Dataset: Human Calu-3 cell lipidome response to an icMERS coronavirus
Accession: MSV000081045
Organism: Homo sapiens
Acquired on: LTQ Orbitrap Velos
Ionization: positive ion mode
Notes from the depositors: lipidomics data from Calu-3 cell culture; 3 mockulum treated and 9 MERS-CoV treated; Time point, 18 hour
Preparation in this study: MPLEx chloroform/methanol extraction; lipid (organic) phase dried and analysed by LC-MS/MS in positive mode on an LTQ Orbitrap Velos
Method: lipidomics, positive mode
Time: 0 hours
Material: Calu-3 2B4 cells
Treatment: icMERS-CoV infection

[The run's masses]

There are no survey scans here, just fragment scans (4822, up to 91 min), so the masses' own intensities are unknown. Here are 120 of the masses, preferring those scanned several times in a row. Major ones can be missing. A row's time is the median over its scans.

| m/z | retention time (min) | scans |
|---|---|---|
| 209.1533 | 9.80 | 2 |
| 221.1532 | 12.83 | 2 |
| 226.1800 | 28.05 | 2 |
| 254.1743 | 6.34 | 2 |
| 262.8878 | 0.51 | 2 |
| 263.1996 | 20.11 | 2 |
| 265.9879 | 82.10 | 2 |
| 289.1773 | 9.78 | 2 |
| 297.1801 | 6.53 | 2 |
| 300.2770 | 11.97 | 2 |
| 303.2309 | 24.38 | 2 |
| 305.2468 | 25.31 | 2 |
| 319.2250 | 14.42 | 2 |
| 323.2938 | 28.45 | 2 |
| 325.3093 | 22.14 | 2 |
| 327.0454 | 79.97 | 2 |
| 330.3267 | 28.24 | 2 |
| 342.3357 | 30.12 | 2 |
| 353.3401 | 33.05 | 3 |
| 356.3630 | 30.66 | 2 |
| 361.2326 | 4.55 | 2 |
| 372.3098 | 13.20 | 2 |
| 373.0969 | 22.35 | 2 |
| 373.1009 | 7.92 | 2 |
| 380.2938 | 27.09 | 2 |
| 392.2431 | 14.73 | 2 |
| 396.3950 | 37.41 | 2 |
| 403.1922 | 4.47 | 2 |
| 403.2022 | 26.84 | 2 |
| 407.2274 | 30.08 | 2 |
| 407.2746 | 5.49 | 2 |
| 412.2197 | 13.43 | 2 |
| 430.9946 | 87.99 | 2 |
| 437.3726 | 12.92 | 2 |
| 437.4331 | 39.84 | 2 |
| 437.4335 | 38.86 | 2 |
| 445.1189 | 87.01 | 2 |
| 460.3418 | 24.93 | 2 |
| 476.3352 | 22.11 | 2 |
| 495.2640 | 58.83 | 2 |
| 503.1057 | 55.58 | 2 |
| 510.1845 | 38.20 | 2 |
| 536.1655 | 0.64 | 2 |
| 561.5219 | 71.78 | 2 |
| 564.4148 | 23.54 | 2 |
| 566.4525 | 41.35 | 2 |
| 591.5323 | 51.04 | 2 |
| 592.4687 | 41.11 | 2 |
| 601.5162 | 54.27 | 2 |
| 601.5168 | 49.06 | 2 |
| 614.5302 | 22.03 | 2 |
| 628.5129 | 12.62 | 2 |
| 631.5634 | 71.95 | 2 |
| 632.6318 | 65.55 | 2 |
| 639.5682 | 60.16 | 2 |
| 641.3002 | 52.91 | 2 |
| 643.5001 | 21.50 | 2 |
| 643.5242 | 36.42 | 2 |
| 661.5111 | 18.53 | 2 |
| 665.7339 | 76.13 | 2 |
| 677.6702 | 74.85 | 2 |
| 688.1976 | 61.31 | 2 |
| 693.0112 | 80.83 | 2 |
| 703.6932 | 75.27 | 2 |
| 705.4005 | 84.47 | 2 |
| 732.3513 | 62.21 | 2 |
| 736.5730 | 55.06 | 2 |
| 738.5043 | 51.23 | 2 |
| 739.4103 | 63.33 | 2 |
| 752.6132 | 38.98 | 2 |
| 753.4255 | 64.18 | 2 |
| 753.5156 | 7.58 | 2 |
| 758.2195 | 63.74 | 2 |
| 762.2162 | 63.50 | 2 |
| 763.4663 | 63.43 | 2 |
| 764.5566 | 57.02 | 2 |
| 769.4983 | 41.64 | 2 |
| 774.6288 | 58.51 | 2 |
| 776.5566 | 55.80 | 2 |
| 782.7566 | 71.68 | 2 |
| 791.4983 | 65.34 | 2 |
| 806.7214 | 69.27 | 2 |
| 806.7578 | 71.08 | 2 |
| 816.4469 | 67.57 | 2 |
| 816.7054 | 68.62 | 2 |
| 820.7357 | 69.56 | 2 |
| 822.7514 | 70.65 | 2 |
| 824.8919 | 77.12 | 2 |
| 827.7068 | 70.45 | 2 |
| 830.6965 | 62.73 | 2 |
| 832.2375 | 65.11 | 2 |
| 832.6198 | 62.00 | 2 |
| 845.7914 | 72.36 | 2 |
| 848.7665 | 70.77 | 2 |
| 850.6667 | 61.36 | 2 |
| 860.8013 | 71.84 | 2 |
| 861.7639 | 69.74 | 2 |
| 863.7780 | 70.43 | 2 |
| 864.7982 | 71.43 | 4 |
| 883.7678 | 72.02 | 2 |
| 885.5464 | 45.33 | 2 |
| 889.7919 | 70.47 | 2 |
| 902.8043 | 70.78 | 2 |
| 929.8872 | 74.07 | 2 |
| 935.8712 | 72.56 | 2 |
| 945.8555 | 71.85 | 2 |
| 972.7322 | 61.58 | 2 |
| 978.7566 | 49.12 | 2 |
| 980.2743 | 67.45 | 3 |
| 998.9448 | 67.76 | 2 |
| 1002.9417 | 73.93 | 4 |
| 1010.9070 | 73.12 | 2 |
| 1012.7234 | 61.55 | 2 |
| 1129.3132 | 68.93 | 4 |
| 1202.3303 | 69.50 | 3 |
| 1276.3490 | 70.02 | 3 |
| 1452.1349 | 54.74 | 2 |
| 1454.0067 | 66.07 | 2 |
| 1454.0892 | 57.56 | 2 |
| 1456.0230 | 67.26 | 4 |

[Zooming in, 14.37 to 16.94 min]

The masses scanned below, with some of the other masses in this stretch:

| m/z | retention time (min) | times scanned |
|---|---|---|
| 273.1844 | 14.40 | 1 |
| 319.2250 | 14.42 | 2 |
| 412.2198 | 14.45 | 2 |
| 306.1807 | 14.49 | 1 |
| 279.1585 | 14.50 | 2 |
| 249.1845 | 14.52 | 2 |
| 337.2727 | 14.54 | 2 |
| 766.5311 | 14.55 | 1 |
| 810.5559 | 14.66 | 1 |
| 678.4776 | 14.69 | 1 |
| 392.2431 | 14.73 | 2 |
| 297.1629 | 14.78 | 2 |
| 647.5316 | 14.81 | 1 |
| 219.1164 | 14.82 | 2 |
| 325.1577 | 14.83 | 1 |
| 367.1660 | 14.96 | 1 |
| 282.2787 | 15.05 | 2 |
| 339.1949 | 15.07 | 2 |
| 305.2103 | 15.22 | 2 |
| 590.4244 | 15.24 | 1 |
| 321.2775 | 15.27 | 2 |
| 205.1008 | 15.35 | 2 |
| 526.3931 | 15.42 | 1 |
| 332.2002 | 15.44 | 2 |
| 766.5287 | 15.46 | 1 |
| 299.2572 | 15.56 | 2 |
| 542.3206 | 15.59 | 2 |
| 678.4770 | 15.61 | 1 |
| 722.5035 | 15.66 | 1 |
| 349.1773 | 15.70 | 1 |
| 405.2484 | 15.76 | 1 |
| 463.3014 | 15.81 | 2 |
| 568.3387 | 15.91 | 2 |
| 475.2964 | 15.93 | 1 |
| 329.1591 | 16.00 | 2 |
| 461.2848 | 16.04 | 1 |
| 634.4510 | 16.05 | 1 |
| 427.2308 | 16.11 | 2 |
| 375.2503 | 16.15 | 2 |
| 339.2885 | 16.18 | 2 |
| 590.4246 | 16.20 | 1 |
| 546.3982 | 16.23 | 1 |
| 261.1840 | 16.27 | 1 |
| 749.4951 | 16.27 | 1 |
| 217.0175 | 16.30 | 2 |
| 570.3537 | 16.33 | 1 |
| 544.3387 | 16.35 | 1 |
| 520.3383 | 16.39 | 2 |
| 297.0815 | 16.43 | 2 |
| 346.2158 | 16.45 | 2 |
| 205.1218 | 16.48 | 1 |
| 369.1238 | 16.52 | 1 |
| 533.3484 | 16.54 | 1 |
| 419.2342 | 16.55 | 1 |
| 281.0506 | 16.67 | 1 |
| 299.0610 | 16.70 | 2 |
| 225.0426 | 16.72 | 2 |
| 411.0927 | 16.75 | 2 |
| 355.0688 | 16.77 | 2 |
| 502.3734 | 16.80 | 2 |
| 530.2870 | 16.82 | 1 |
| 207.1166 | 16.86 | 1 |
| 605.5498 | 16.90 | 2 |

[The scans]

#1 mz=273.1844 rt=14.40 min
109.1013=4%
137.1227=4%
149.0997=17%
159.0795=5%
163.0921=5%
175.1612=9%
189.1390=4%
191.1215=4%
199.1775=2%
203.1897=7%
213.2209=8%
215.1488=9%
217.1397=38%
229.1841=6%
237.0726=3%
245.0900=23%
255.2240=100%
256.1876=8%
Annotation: Tentative composition C18H25O2+. This scan alone may not settle the call. Some main peaks are unassigned, so the spectrum may be mixed.

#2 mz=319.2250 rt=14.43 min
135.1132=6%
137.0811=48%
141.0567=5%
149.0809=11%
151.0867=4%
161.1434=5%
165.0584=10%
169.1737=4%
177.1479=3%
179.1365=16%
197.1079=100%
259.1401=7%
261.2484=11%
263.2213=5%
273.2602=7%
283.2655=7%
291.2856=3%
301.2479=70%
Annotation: The ion is C20H31O3+. This scan alone may not settle the call. Some main peaks are unassigned, so the spectrum may be mixed.

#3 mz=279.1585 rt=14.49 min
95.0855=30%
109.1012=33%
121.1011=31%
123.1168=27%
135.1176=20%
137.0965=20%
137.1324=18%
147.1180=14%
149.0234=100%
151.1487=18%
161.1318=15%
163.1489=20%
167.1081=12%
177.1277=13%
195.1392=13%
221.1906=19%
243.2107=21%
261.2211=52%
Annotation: Ion C16H23O4+, likely [M+H]+ of C16H22O4; structure open. (p = 0.94). Likely class: Benzene and substituted derivatives.
Chance of each structure for C16H22O4 [M+H]+:
  Dibutyl phthalate, CCCCOC(=O)c1ccccc1C(=O)OCCCC: 0.20
  Diisobutyl phthalate, CC(C)COC(=O)c1ccccc1C(=O)OCC(C)C: 0.11
  MEHP, CCCCC(CC)COC(=O)c1ccccc1C(=O)O: 0.06
  Octyl hydrogen phthalate, CCCCCCCCOC(=O)c1ccccc1C(=O)O: 0.04
  none of these: 0.59
Annotated peaks:
  177.1277: C12H17O+
  163.1489: C12H19+
  161.1318: C12H17+
  151.1487: C11H19+
  149.0234: C8H5O3+
  137.1324: C10H17+
  137.0965: C9H13O+
  135.1176: C10H15+
  123.1168: C9H15+
  121.1011: C9H13+
  109.1012: C8H13+
  95.0855: C7H11+

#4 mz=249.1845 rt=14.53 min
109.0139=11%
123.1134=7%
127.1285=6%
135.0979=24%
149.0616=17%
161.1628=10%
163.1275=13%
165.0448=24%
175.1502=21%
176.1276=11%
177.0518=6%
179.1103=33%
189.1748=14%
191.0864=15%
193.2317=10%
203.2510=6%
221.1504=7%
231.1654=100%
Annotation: The ion is C16H25O2+. This scan alone may not settle the call. Some main peaks are unassigned, so the spectrum may be mixed.

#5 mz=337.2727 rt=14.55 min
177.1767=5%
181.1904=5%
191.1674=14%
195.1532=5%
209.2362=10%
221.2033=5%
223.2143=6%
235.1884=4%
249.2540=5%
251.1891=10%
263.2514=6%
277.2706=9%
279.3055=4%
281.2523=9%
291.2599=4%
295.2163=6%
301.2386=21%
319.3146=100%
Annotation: The ion is C21H37O3+. This scan alone may not settle the call. Some main peaks are unassigned, so the spectrum may be mixed.

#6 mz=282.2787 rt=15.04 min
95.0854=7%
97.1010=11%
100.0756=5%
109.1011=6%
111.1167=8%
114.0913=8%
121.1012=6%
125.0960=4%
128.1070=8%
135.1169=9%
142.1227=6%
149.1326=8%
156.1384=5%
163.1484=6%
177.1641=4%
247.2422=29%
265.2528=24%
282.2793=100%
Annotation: A weak lead: FA 18:1 amide, C18H35NO, [M+H]+. (p = 0.61).
Annotated peaks:
  282.2793: precursor
  265.2528: C18H33O+
  247.2422: C18H31+
  156.1384: C9H18NO+
  149.1326: C11H17+
  142.1227: C8H16NO+
  135.1169: C10H15+
  128.1070: C7H14NO+
  125.0960: C8H13O+
  121.1012: C9H13+
  114.0913: C6H12NO+
  111.1167: C8H15+
  109.1011: C8H13+
  100.0756: C5H10NO+
  97.1010: C7H13+
  95.0854: C7H11+

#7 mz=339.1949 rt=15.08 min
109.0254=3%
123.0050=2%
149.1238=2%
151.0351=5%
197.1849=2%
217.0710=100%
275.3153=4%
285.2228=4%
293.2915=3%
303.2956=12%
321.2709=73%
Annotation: The ion is C22H27O3+. This scan alone may not settle the call. Some main peaks are unassigned, so the spectrum may be mixed.

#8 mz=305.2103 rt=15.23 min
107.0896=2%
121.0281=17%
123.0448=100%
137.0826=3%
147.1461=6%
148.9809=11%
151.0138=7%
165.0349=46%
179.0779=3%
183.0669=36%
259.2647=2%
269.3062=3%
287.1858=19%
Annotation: Tentative composition C19H29O3+. (p = 0.80).
Annotated peaks:
  123.0448: C7H7O2+
  121.0281: C7H5O2+

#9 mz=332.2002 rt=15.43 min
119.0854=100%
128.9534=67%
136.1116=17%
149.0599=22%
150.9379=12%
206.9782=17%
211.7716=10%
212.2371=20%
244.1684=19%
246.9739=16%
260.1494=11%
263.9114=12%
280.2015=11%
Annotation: Small ions: 136.1116 C9H14N+, 119.0854 C9H11+.

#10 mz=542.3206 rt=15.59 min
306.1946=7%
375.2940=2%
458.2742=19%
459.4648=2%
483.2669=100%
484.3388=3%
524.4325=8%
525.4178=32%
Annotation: The ion is C26H50NNaO7P+. This scan alone may not settle the call. Some main peaks are unassigned, so the spectrum may be mixed.

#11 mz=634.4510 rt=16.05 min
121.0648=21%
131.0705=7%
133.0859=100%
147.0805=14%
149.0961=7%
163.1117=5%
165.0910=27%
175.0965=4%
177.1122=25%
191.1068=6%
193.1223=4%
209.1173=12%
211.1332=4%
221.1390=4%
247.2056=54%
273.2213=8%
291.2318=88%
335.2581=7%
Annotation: Tentatively Nonoxynol-9, CCCCCCCCCc1ccc(OCCOCCOCCOCCOCCOCCOCCOCCOCCO)cc1 (C33H60O10, [M+NH4]+). (p = 0.52). Likely class: Phenol ethers.
Chance of each structure for C33H60O10 [M+NH4]+:
  Nonoxynol-9, CCCCCCCCCc1ccc(OCCOCCOCCOCCOCCOCCOCCOCCOCCO)cc1: 0.52
  CCC(C)CCC(CC)c1ccc(OCCOCCOCCOCCOCCOCCOCCOCCOCCO)cc1: 0.07
  CCC(C)CC(C)(CC)c1ccc(OCCOCCOCCOCCOCCOCCOCCOCCOCCO)cc1: 0.06
  CCCCCCC(C)(C)c1ccc(OCCOCCOCCOCCOCCOCCOCCOCCOCCO)cc1: 0.05
  none of these: 0.30
Annotated peaks:
  335.2581: C21H35O3+
  291.2318: C19H31O2+
  273.2213: C19H29O+
  247.2056: C17H27O+
  209.1173: C12H17O3+
  191.1068: C12H15O2+
  177.1122: C8H17O4+
  165.0910: C10H13O2+
  163.1117: C11H15O+
  149.0961: C10H13O+
  147.0805: C10H11O+
  133.0859: C6H13O3+
  131.0705: C6H11O3+
  121.0648: C8H9O+

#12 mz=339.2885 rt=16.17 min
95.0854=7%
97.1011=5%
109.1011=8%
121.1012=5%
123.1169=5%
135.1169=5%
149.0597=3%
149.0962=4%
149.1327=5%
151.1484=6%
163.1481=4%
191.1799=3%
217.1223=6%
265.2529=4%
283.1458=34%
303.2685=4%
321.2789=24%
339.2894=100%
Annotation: The ion is C21H39O3+. (p = 0.99).
Annotated peaks:
  339.2894: precursor
  321.2789: C21H37O2+
  303.2685: C21H35O+
  265.2529: C18H33O+
  191.1799: C14H23+
  163.1481: C12H19+
  151.1484: C11H19+
  149.1327: C11H17+
  149.0962: C10H13O+
  135.1169: C10H15+
  123.1169: C9H15+
  121.1012: C9H13+
  109.1011: C8H13+
  97.1011: C7H13+
  95.0854: C7H11+

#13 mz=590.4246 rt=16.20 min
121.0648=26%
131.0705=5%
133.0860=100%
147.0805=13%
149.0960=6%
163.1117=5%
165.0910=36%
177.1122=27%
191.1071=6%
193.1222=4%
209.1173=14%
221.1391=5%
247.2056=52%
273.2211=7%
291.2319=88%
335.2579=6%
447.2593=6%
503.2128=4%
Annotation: [M+NH4]+ of C31H56O9; a weak lead is CCCCCCCCCc1ccc(OCCOCCOCCOCCOCCOCCOCCOCCO)cc1 or something close to it. (p = 0.52).
Chance of each structure for C31H56O9 [M+NH4]+:
  CCCCCCCCCc1ccc(OCCOCCOCCOCCOCCOCCOCCOCCO)cc1: 0.32
  CCCCCCC(C)(C)c1ccc(OCCOCCOCCOCCOCCOCCOCCOCCO)cc1: 0.06
  CCC(C)CCC(CC)c1ccc(OCCOCCOCCOCCOCCOCCOCCOCCO)cc1: 0.04
  CCCCC(CCCC)c1ccc(OCCOCCOCCOCCOCCOCCOCCOCCO)cc1: 0.04
  CCCCCC(C)(CC)c1ccc(OCCOCCOCCOCCOCCOCCOCCOCCO)cc1: 0.03
  none of these: 0.51
Annotated peaks:
  447.2593: C22H39O9+
  291.2319: C19H31O2+
  273.2211: C19H29O+
  247.2056: C17H27O+
  209.1173: C12H17O3+
  193.1222: C12H17O2+
  191.1071: C12H15O2+
  165.0910: C10H13O2+
  163.1117: C11H15O+
  149.0960: C10H13O+
  147.0805: C10H11O+
  131.0705: C6H11O3+
  121.0648: C8H9O+

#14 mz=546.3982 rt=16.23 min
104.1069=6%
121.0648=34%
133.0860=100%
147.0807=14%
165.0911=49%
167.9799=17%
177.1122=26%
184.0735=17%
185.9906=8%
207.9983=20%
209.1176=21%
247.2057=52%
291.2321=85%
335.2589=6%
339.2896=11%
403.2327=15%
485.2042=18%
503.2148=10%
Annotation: [M+NH4]+ of C29H52O8; a weak lead is CCCCCCCCCc1ccc(OCCOCCOCCOCCOCCOCCOCCO)cc1 or something close to it. (p = 0.51).
Chance of each structure for C29H52O8 [M+NH4]+:
  CCCCCCCCCc1ccc(OCCOCCOCCOCCOCCOCCOCCO)cc1: 0.21
  CCCCCCC(C)(C)c1ccc(OCCOCCOCCOCCOCCOCCOCCO)cc1: 0.17
  none of these: 0.62
Annotated peaks:
  403.2327: C20H35O8+
  339.2896: C21H39O3+
  291.2321: C19H31O2+
  247.2057: C17H27O+
  209.1176: C12H17O3+
  165.0911: C10H13O2+
  147.0807: C10H11O+
  121.0648: C8H9O+

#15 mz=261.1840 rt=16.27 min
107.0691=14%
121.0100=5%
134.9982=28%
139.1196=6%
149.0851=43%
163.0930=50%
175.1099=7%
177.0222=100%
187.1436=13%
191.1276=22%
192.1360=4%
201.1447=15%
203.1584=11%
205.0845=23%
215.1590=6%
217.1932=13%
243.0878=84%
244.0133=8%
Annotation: Tentative composition C17H25O2+. This scan alone may not settle the call. Some main peaks are unassigned, so the spectrum may be mixed.

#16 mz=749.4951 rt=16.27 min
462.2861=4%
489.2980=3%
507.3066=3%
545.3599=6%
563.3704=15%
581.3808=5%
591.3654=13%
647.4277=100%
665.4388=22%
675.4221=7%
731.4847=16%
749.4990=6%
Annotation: Losses from the precursor: H2O to 731.4847. Formula candidates: C44H70NaO8+, score 0.28; C41H69N2O10+, score 0.13.

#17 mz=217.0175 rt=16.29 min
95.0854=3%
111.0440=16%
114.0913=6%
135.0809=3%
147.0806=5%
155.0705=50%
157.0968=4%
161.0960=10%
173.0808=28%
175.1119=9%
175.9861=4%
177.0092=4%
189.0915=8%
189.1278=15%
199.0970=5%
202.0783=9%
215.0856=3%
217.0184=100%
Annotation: Small ions: 111.0440 C6H7O2+.

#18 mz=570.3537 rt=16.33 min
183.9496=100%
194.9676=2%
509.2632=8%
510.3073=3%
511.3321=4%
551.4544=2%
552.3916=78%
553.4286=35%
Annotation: The ion is C30H53NO7P+. This scan alone may not settle the call. Some main peaks are unassigned, so the spectrum may be mixed.

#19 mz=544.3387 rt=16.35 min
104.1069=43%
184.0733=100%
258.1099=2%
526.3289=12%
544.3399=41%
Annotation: Likely the lipid LPC 20:4 (C28H50NO7P, [M+H]+). (p = 0.73).
Annotated peaks:
  544.3399: precursor
  526.3289: C28H49NO6P+
  184.0733: C5H15NO4P+
  104.1069: C5H14NO+

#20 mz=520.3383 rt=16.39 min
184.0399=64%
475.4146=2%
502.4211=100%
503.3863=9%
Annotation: The ion is C26H51NO7P+. This scan alone may not settle the call. Some main peaks are unassigned, so the spectrum may be mixed.

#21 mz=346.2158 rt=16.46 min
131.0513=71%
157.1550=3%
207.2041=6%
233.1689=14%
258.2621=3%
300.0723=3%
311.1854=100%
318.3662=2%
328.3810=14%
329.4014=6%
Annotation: Tentative composition C24H28NO+. This scan alone may not settle the call. Some main peaks are unassigned, so the spectrum may be mixed.

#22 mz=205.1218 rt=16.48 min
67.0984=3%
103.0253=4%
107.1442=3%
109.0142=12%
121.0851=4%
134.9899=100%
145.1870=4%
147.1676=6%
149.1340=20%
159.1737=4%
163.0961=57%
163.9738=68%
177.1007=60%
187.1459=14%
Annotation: The ion is C13H17O2+. This scan alone may not settle the call. Some main peaks are unassigned, so the spectrum may be mixed.

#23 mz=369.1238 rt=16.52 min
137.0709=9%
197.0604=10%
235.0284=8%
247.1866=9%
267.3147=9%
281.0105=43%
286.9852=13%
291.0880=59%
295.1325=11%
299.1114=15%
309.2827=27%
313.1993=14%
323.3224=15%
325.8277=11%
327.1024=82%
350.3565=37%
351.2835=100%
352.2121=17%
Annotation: Tentative composition C21H22O4P+. This scan alone may not settle the call.

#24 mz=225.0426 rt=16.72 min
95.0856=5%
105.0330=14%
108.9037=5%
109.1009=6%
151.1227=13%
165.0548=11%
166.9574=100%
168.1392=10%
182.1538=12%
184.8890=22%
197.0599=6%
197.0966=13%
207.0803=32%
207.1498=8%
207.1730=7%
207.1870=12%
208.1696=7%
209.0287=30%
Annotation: Unknown.

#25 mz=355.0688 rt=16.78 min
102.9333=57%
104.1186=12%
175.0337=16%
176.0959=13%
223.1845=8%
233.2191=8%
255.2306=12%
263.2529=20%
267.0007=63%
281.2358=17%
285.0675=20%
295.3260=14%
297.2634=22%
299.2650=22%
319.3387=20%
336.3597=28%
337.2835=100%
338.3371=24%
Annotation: Likely siloxane background ion. This scan alone may not settle the call. (p = 0.93)

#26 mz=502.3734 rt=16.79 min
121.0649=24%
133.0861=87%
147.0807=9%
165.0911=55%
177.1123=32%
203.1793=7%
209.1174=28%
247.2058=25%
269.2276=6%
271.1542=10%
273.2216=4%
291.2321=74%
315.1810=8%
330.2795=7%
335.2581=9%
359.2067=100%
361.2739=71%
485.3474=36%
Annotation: [M+NH4]+ of C27H48O7; a weak lead is CCCCCCCCCc1ccc(OCCOCCOCCOCCOCCOCCO)cc1 or something close to it. (p = 0.51). Likely class: Benzene and substituted derivatives.
Chance of each structure for C27H48O7 [M+NH4]+:
  CCCCCCCCCc1ccc(OCCOCCOCCOCCOCCOCCO)cc1: 0.36
  CCCCCCC(C)(C)c1ccc(OCCOCCOCCOCCOCCOCCO)cc1: 0.29
  CCC(C)CCC(CC)c1ccc(OCCOCCOCCOCCOCCOCCO)cc1: 0.04
  none of these: 0.31
Annotated peaks:
  485.3474: C27H49O7+
  359.2067: C18H31O7+
  315.1810: C16H27O6+
  273.2216: C19H29O+
  271.1542: C14H23O5+
  269.2276: C20H29+
  247.2058: C17H27O+
  209.1174: C12H17O3+
  203.1793: C15H23+
  165.0911: C10H13O2+
  147.0807: C10H11O+
  121.0649: C8H9O+

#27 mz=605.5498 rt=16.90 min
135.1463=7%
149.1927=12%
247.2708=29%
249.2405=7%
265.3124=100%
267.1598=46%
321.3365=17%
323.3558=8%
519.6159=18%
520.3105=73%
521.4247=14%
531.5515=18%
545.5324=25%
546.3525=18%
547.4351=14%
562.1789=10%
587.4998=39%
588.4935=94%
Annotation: The ion is C39H73O4+. This scan alone may not settle the call. Some main peaks are unassigned, so the spectrum may be mixed.

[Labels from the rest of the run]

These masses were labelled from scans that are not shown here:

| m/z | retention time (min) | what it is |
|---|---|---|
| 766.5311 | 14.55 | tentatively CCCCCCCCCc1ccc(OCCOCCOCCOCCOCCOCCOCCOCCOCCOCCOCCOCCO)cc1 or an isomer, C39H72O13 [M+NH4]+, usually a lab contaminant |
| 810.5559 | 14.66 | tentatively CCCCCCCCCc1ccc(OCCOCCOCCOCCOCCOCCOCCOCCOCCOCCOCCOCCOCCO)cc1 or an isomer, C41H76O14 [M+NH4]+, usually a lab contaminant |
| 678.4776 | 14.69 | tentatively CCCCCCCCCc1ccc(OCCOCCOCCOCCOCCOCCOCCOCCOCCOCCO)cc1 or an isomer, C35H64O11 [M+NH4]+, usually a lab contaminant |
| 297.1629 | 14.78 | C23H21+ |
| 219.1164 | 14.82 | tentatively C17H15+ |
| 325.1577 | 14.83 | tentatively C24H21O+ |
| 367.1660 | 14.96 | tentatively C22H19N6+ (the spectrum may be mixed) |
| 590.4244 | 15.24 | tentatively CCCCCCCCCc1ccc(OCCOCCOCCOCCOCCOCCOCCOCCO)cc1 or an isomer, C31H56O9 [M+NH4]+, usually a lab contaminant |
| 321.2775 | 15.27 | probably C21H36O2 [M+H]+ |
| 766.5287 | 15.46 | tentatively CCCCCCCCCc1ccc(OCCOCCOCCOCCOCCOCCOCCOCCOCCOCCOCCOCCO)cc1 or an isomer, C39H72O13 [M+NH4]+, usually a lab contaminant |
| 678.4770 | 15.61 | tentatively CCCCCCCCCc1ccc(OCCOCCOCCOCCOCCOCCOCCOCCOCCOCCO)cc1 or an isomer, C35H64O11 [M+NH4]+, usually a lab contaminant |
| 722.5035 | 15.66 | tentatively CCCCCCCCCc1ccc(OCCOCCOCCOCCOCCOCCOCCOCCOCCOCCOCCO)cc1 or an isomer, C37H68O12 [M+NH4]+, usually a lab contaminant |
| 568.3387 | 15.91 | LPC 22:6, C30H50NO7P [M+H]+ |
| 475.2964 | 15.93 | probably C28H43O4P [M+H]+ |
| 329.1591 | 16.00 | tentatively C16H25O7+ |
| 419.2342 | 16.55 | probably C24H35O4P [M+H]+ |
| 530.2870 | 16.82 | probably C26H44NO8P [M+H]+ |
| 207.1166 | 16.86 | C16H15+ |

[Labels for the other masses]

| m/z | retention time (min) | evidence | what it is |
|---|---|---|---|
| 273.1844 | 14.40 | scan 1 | tentatively C18H25O2+ (the spectrum may be mixed) |
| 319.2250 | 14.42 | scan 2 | probably C20H31O3+ (the spectrum may be mixed) |
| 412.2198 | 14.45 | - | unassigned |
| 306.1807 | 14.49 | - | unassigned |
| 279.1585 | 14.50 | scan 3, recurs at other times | probably C16H22O4 [M+H]+ (perhaps background, or a peak's tail) |
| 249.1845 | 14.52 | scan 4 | probably C16H25O2+ (the spectrum may be mixed) |
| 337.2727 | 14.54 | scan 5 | probably C21H37O3+ (the spectrum may be mixed) |
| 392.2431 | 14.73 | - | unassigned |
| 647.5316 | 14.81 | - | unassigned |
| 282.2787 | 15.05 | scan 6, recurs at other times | tentatively FA 18:1 amide, C18H35NO [M+H]+, usually a lab contaminant (perhaps background, or a peak's tail) |
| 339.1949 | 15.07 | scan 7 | probably C22H27O3+ (the spectrum may be mixed) |
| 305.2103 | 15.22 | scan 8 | tentatively C19H29O3+ |
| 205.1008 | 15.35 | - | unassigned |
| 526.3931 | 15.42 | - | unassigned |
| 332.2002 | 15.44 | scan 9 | unassigned |
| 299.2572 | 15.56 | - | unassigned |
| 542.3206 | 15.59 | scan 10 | probably C26H50NNaO7P+ (the spectrum may be mixed) |
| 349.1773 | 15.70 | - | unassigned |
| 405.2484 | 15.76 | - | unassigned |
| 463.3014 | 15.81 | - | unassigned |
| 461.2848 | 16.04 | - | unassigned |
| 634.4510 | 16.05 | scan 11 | tentatively Nonoxynol-9, C33H60O10 [M+NH4]+, usually a lab contaminant |
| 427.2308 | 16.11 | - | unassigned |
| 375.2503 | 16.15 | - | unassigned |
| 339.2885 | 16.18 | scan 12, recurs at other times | C21H39O3+ (perhaps background, or a peak's tail) |
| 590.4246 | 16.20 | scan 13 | tentatively CCCCCCCCCc1ccc(OCCOCCOCCOCCOCCOCCOCCOCCO)cc1 or an isomer, C31H56O9 [M+NH4]+, usually a lab contaminant |
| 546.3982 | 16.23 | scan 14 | tentatively CCCCCCCCCc1ccc(OCCOCCOCCOCCOCCOCCOCCO)cc1 or an isomer, C29H52O8 [M+NH4]+, usually a lab contaminant |
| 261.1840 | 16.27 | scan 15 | tentatively C17H25O2+ (the spectrum may be mixed) |
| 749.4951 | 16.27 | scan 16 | unassigned |
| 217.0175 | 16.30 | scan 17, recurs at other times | unassigned (perhaps background, or a peak's tail) |
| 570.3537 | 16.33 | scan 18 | probably C30H53NO7P+ (the spectrum may be mixed) |
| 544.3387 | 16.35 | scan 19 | likely LPC 20:4, C28H50NO7P [M+H]+ |
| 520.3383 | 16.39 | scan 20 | probably C26H51NO7P+ (the spectrum may be mixed) |
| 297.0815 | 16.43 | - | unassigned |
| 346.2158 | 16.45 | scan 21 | tentatively C24H28NO+ (the spectrum may be mixed) |
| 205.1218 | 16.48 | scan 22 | probably C13H17O2+ (the spectrum may be mixed) |
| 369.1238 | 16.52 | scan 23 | tentatively C21H22O4P+ |
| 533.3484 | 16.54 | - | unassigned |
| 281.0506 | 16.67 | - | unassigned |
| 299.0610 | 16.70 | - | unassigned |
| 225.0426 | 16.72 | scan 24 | unassigned |
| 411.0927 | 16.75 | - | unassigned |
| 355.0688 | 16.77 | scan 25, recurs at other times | probably a siloxane background ion (perhaps background, or a peak's tail) |
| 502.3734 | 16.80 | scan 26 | tentatively CCCCCCCCCc1ccc(OCCOCCOCCOCCOCCOCCO)cc1 or an isomer, C27H48O7 [M+NH4]+, usually a lab contaminant |
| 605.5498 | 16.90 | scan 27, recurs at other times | probably C39H73O4+ (the spectrum may be mixed) (perhaps background, or a peak's tail) |